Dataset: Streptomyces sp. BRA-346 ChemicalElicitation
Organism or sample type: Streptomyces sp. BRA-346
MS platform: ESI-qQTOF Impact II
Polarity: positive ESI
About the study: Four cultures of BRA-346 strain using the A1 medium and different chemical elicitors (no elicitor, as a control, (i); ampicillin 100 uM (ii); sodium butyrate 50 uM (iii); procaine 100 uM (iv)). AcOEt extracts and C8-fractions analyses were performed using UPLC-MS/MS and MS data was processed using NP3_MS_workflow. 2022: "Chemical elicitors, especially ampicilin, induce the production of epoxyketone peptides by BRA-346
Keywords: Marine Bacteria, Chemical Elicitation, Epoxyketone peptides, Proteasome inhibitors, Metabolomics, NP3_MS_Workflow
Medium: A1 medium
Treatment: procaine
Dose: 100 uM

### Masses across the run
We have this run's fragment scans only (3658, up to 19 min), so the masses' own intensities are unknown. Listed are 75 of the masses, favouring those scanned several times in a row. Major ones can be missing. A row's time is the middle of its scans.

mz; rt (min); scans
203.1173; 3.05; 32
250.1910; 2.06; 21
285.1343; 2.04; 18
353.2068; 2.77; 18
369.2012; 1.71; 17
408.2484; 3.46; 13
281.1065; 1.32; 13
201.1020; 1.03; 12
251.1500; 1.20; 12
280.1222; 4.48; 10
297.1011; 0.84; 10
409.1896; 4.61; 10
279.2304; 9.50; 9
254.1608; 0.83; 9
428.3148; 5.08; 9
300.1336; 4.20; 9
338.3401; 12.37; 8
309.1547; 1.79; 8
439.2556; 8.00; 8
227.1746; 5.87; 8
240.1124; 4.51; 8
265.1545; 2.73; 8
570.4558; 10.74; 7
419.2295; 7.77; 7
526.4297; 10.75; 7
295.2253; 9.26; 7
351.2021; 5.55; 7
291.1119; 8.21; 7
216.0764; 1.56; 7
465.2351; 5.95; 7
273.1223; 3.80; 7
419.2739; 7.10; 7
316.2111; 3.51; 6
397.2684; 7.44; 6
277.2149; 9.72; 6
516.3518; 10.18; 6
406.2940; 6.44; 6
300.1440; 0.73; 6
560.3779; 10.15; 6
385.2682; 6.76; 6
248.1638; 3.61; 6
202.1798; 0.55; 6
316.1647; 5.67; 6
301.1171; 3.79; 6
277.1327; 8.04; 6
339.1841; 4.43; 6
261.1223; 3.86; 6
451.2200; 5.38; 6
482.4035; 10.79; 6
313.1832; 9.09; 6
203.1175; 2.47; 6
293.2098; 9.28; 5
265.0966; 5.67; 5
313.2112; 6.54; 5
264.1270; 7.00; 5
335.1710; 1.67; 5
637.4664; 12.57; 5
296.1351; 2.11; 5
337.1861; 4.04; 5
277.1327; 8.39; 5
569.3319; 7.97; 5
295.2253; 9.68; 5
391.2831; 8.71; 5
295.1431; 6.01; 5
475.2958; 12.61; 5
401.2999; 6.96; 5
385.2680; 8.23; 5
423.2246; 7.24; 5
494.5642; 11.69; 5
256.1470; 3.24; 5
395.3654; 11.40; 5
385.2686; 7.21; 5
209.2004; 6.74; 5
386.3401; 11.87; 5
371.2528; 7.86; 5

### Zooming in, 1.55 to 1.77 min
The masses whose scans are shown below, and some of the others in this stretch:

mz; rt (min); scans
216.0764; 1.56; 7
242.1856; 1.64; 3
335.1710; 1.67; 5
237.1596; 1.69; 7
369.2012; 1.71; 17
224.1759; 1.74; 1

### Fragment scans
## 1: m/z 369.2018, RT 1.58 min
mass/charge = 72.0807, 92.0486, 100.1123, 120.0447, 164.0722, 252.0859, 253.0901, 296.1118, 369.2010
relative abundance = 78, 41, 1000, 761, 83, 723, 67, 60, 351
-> [M+H]+ of C18H28N2O6, probably CCN(CC)CCOC(=O)c1ccc(NC2OCC(O)C(O)C2O)cc1. Estimated probability 0.72.
Ranked candidates for C18H28N2O6 [M+H]+: CCN(CC)CCOC(=O)c1ccc(NC2OCC(O)C(O)C2O)cc1 0.72; something else 0.28
Fragment ions: 72.0807 C4H10N+ (*N(CC)CC); 92.0486 C6H6N+; 100.1123 C6H14N+ (*CCN(CC)CC); 120.0447 C7H6NO+; 252.0859 C12H14NO5+ (*C(=O)c1ccc(NC2OCC(O)C(O)C2O)cc1); 296.1118 C14H18NO6+ (*CCOC(=O)c1ccc(NC2OCC(O)C(O)C2O)cc1); 369.2010 C18H29N2O6+ precursor

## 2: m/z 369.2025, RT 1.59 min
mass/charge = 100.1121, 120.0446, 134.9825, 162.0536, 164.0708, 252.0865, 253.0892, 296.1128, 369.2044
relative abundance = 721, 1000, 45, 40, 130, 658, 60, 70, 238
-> [M+H]+ of C18H28N2O6, probably CCN(CC)CCOC(=O)c1ccc(NC2OCC(O)C(O)C2O)cc1. Estimated probability 0.72. Likely class: Benzene and substituted derivatives.
Ranked candidates for C18H28N2O6 [M+H]+: CCN(CC)CCOC(=O)c1ccc(NC2OCC(O)C(O)C2O)cc1 0.72; something else 0.28
Fragment ions: 100.1121 C6H14N+ (*CCN(CC)CC); 120.0446 C7H6NO+; 162.0536 C9H8NO2+; 164.0708 C9H10NO2+; 252.0865 C12H14NO5+ (*C(=O)c1ccc(NC2OCC(O)C(O)C2O)cc1); 296.1128 C14H18NO6+ (*CCOC(=O)c1ccc(NC2OCC(O)C(O)C2O)cc1); 369.2044 C18H29N2O6+ precursor

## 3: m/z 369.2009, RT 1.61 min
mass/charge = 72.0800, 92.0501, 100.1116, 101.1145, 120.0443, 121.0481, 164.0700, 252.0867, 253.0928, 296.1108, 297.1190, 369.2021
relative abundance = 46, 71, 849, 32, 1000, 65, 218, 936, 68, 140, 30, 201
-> [M+H]+ of C18H28N2O6, probably CCN(CC)CCOC(=O)c1ccc(NC2OCC(O)C(O)C2O)cc1. Estimated probability 0.72. Likely class: Benzene and substituted derivatives.
Ranked candidates for C18H28N2O6 [M+H]+: CCN(CC)CCOC(=O)c1ccc(NC2OCC(O)C(O)C2O)cc1 0.72; something else 0.28
Fragment ions: 72.0800 C4H10N+ (*N(CC)CC); 92.0501 C6H6N+; 100.1116 C6H14N+ (*CCN(CC)CC); 120.0443 C7H6NO+; 164.0700 C9H10NO2+; 252.0867 C12H14NO5+ (*C(=O)c1ccc(NC2OCC(O)C(O)C2O)cc1); 296.1108 C14H18NO6+ (*CCOC(=O)c1ccc(NC2OCC(O)C(O)C2O)cc1); 369.2021 C18H29N2O6+ precursor

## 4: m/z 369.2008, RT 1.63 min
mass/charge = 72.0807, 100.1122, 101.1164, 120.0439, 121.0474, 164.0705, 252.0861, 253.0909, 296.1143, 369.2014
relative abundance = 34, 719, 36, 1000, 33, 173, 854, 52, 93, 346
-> [M+H]+ of C18H28N2O6, probably CCN(CC)CCOC(=O)c1ccc(NC2OCC(O)C(O)C2O)cc1. Estimated probability 0.72. Likely class: Benzene and substituted derivatives.
Ranked candidates for C18H28N2O6 [M+H]+: CCN(CC)CCOC(=O)c1ccc(NC2OCC(O)C(O)C2O)cc1 0.72; something else 0.28
Fragment ions: 100.1122 C6H14N+ (*CCN(CC)CC); 120.0439 C7H6NO+; 164.0705 C9H10NO2+; 252.0861 C12H14NO5+ (*C(=O)c1ccc(NC2OCC(O)C(O)C2O)cc1); 369.2014 C18H29N2O6+ precursor

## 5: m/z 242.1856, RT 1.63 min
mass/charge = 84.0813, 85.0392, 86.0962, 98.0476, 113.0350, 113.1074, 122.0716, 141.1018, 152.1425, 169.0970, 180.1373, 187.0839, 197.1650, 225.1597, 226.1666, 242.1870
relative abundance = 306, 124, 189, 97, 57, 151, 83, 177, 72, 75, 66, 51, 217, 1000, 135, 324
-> Likely formula C12H23N3O2 ([M+H]+, ion C12H24N3O2+). Estimated probability 0.73.
Ranked candidates for C12H23N3O2 [M+H]+: 3-(4-aminobutyl)-6-(2-methylpropyl)piperazine-2,5-dione, CC(C)CC1NC(=O)C(CCCCN)NC1=O 0.40; 3-(4-aminobutyl)-6-[(2S)-butan-2-yl]piperazine-2,5-dione, CCC(C)C1NC(=O)C(CCCCN)NC1=O (in silico) 0.10; something else 0.50
Fragment ions: 84.0813 C5H10N+ (loss of C7H14N2O2); 85.0392 C3H5N2O+ (loss of C9H19NO); 86.0962 C5H12N+ (loss of C7H12N2O2); 113.0350 C4H5N2O2+ (loss of C8H19N); 113.1074 C6H13N2+ (loss of C6H11NO2); 122.0716 C6H8N3+; 141.1018 C7H13N2O+ (loss of C5H11NO); 152.1425 C10H18N+ (loss of C2H6N2O2); 169.0970 C8H13N2O2+ (loss of C4H11N); 180.1373 C11H18NO+ (loss of CH6N2O); 197.1650 C11H21N2O+ (loss of CH3NO); 225.1597 C12H21N2O2+ (loss of NH3); 242.1870 C12H24N3O2+ precursor

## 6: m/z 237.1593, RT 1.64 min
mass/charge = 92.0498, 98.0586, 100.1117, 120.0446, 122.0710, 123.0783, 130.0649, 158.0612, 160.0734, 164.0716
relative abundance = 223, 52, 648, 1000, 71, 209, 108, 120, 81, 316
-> [M+H]+ of C13H20N2O2, probably Procaine, CCN(CC)CCOC(=O)c1ccc(N)cc1. Estimated probability 0.86.
Ranked candidates for C13H20N2O2 [M+H]+: Procaine, CCN(CC)CCOC(=O)c1ccc(N)cc1 0.86; Metabutethamine, CC(C)CNCCOC(=O)c1cccc(N)c1 0.04; something else 0.10
Fragment ions: 92.0498 C6H6N+ (loss of C7H15NO2); 98.0586 C5H8NO+ (loss of C8H13NO); 100.1117 C6H14N+ (loss of C7H7NO2); 120.0446 C7H6NO+ (*C(=O)c1ccc(N)cc1); 130.0649 C9H8N+

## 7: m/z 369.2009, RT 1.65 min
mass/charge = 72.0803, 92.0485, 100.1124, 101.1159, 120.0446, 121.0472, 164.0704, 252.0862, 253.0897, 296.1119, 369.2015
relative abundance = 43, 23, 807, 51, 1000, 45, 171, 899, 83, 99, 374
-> [M+H]+ of C18H28N2O6, probably CCN(CC)CCOC(=O)c1ccc(NC2OCC(O)C(O)C2O)cc1. Estimated probability 0.72. Likely class: Benzene and substituted derivatives.
Ranked candidates for C18H28N2O6 [M+H]+: CCN(CC)CCOC(=O)c1ccc(NC2OCC(O)C(O)C2O)cc1 0.72; something else 0.28
Fragment ions: 72.0803 C4H10N+ (*N(CC)CC); 100.1124 C6H14N+ (*CCN(CC)CC); 120.0446 C7H6NO+; 164.0704 C9H10NO2+; 252.0862 C12H14NO5+ (*C(=O)c1ccc(NC2OCC(O)C(O)C2O)cc1); 296.1119 C14H18NO6+ (*CCOC(=O)c1ccc(NC2OCC(O)C(O)C2O)cc1); 369.2015 C18H29N2O6+ precursor

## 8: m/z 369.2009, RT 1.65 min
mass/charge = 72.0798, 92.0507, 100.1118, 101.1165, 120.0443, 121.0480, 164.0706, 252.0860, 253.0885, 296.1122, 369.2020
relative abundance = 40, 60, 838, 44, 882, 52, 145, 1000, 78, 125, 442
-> [M+H]+ of C18H28N2O6, probably CCN(CC)CCOC(=O)c1ccc(NC2OCC(O)C(O)C2O)cc1. Estimated probability 0.72.
Ranked candidates for C18H28N2O6 [M+H]+: CCN(CC)CCOC(=O)c1ccc(NC2OCC(O)C(O)C2O)cc1 0.72; something else 0.28
Fragment ions: 100.1118 C6H14N+ (*CCN(CC)CC); 120.0443 C7H6NO+; 164.0706 C9H10NO2+; 252.0860 C12H14NO5+ (*C(=O)c1ccc(NC2OCC(O)C(O)C2O)cc1); 296.1122 C14H18NO6+ (*CCOC(=O)c1ccc(NC2OCC(O)C(O)C2O)cc1); 369.2020 C18H29N2O6+ precursor

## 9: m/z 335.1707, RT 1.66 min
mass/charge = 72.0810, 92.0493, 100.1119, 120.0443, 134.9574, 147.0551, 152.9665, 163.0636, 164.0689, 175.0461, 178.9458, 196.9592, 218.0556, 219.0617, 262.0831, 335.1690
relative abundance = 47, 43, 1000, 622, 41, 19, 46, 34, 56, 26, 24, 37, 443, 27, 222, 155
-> Tentative formulas, best first: C16H23N4O4+, score 0.29. Low-mass fragments fit 100.1119 C6H14N+.

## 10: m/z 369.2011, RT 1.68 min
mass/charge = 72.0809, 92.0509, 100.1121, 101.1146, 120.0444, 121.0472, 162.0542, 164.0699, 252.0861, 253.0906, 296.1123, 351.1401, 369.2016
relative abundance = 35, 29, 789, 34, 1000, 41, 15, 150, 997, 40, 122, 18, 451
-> [M+H]+ of C18H28N2O6, probably CCN(CC)CCOC(=O)c1ccc(NC2OCC(O)C(O)C2O)cc1. Estimated probability 0.72. Likely class: Benzene and substituted derivatives.
Ranked candidates for C18H28N2O6 [M+H]+: CCN(CC)CCOC(=O)c1ccc(NC2OCC(O)C(O)C2O)cc1 0.72; something else 0.28
Fragment ions: 100.1121 C6H14N+ (*CCN(CC)CC); 120.0444 C7H6NO+; 164.0699 C9H10NO2+; 252.0861 C12H14NO5+ (*C(=O)c1ccc(NC2OCC(O)C(O)C2O)cc1); 296.1123 C14H18NO6+ (*CCOC(=O)c1ccc(NC2OCC(O)C(O)C2O)cc1); 369.2016 C18H29N2O6+ precursor

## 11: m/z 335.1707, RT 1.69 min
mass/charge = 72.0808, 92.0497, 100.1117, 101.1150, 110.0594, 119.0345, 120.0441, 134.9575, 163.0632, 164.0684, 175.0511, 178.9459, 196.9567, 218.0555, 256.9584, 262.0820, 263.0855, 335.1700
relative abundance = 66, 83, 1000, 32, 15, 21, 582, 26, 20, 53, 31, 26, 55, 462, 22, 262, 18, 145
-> Tentative formulas, best first: C16H23N4O4+, score 0.11. Low-mass fragments fit 100.1117 C6H14N+, 92.0497 C6H6N+, 72.0808 C4H10N+.

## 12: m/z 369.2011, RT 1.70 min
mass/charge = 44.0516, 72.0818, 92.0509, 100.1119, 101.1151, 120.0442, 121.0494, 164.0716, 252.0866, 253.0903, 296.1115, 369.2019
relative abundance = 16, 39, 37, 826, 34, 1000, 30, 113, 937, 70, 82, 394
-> [M+H]+ of C18H28N2O6, probably CCN(CC)CCOC(=O)c1ccc(NC2OCC(O)C(O)C2O)cc1. Estimated probability 0.72.
Ranked candidates for C18H28N2O6 [M+H]+: CCN(CC)CCOC(=O)c1ccc(NC2OCC(O)C(O)C2O)cc1 0.72; something else 0.28
Fragment ions: 100.1119 C6H14N+ (*CCN(CC)CC); 120.0442 C7H6NO+; 252.0866 C12H14NO5+ (*C(=O)c1ccc(NC2OCC(O)C(O)C2O)cc1); 296.1115 C14H18NO6+ (*CCOC(=O)c1ccc(NC2OCC(O)C(O)C2O)cc1); 369.2019 C18H29N2O6+ precursor

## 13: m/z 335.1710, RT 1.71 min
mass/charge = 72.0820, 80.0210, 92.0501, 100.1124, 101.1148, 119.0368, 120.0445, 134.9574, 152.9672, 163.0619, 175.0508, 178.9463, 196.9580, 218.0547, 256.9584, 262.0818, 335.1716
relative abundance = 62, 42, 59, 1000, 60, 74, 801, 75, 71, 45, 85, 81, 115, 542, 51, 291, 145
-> Tentative formulas, best first: C16H23N4O4+, score 0.11. Low-mass fragments fit 100.1124 C6H14N+, 92.0501 C6H6N+.

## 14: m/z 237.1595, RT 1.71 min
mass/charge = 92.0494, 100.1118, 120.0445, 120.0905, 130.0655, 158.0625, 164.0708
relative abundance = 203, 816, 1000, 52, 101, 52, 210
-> [M+H]+ of C13H20N2O2, probably Procaine, CCN(CC)CCOC(=O)c1ccc(N)cc1. Estimated probability 0.88.
Ranked candidates for C13H20N2O2 [M+H]+: Procaine, CCN(CC)CCOC(=O)c1ccc(N)cc1 0.88; Metabutethamine, CC(C)CNCCOC(=O)c1cccc(N)c1 0.04; something else 0.08
Fragment ions: 92.0494 C6H6N+ (loss of C7H15NO2); 100.1118 C6H14N+ (loss of C7H7NO2); 120.0445 C7H6NO+ (*C(=O)c1ccc(N)cc1); 130.0655 C9H8N+; 164.0708 C9H10NO2+ (*CCOC(=O)c1ccc(N)cc1)

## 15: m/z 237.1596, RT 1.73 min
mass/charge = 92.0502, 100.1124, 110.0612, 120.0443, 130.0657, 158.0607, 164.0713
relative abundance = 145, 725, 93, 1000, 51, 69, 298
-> [M+H]+ of C13H20N2O2, probably Procaine, CCN(CC)CCOC(=O)c1ccc(N)cc1. Estimated probability 0.88.
Ranked candidates for C13H20N2O2 [M+H]+: Procaine, CCN(CC)CCOC(=O)c1ccc(N)cc1 0.88; Metabutethamine, CC(C)CNCCOC(=O)c1cccc(N)c1 0.04; something else 0.08
Fragment ions: 92.0502 C6H6N+ (loss of C7H15NO2); 100.1124 C6H14N+ (loss of C7H7NO2); 120.0443 C7H6NO+ (*C(=O)c1ccc(N)cc1); 130.0657 C9H8N+; 164.0713 C9H10NO2+ (*CCOC(=O)c1ccc(N)cc1)

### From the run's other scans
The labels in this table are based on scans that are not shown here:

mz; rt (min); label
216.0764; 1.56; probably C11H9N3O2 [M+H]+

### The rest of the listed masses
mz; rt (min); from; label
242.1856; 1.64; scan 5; probably C12H23N3O2 [M+H]+
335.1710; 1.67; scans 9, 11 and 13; unassigned
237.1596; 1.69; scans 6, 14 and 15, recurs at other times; likely Procaine, C13H20N2O2 [M+H]+ (perhaps background, or a peak's tail)
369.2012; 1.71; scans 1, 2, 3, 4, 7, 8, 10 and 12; likely CCN(CC)CCOC(=O)c1ccc(NC2OCC(O)C(O)C2O)cc1, C18H28N2O6 [M+H]+
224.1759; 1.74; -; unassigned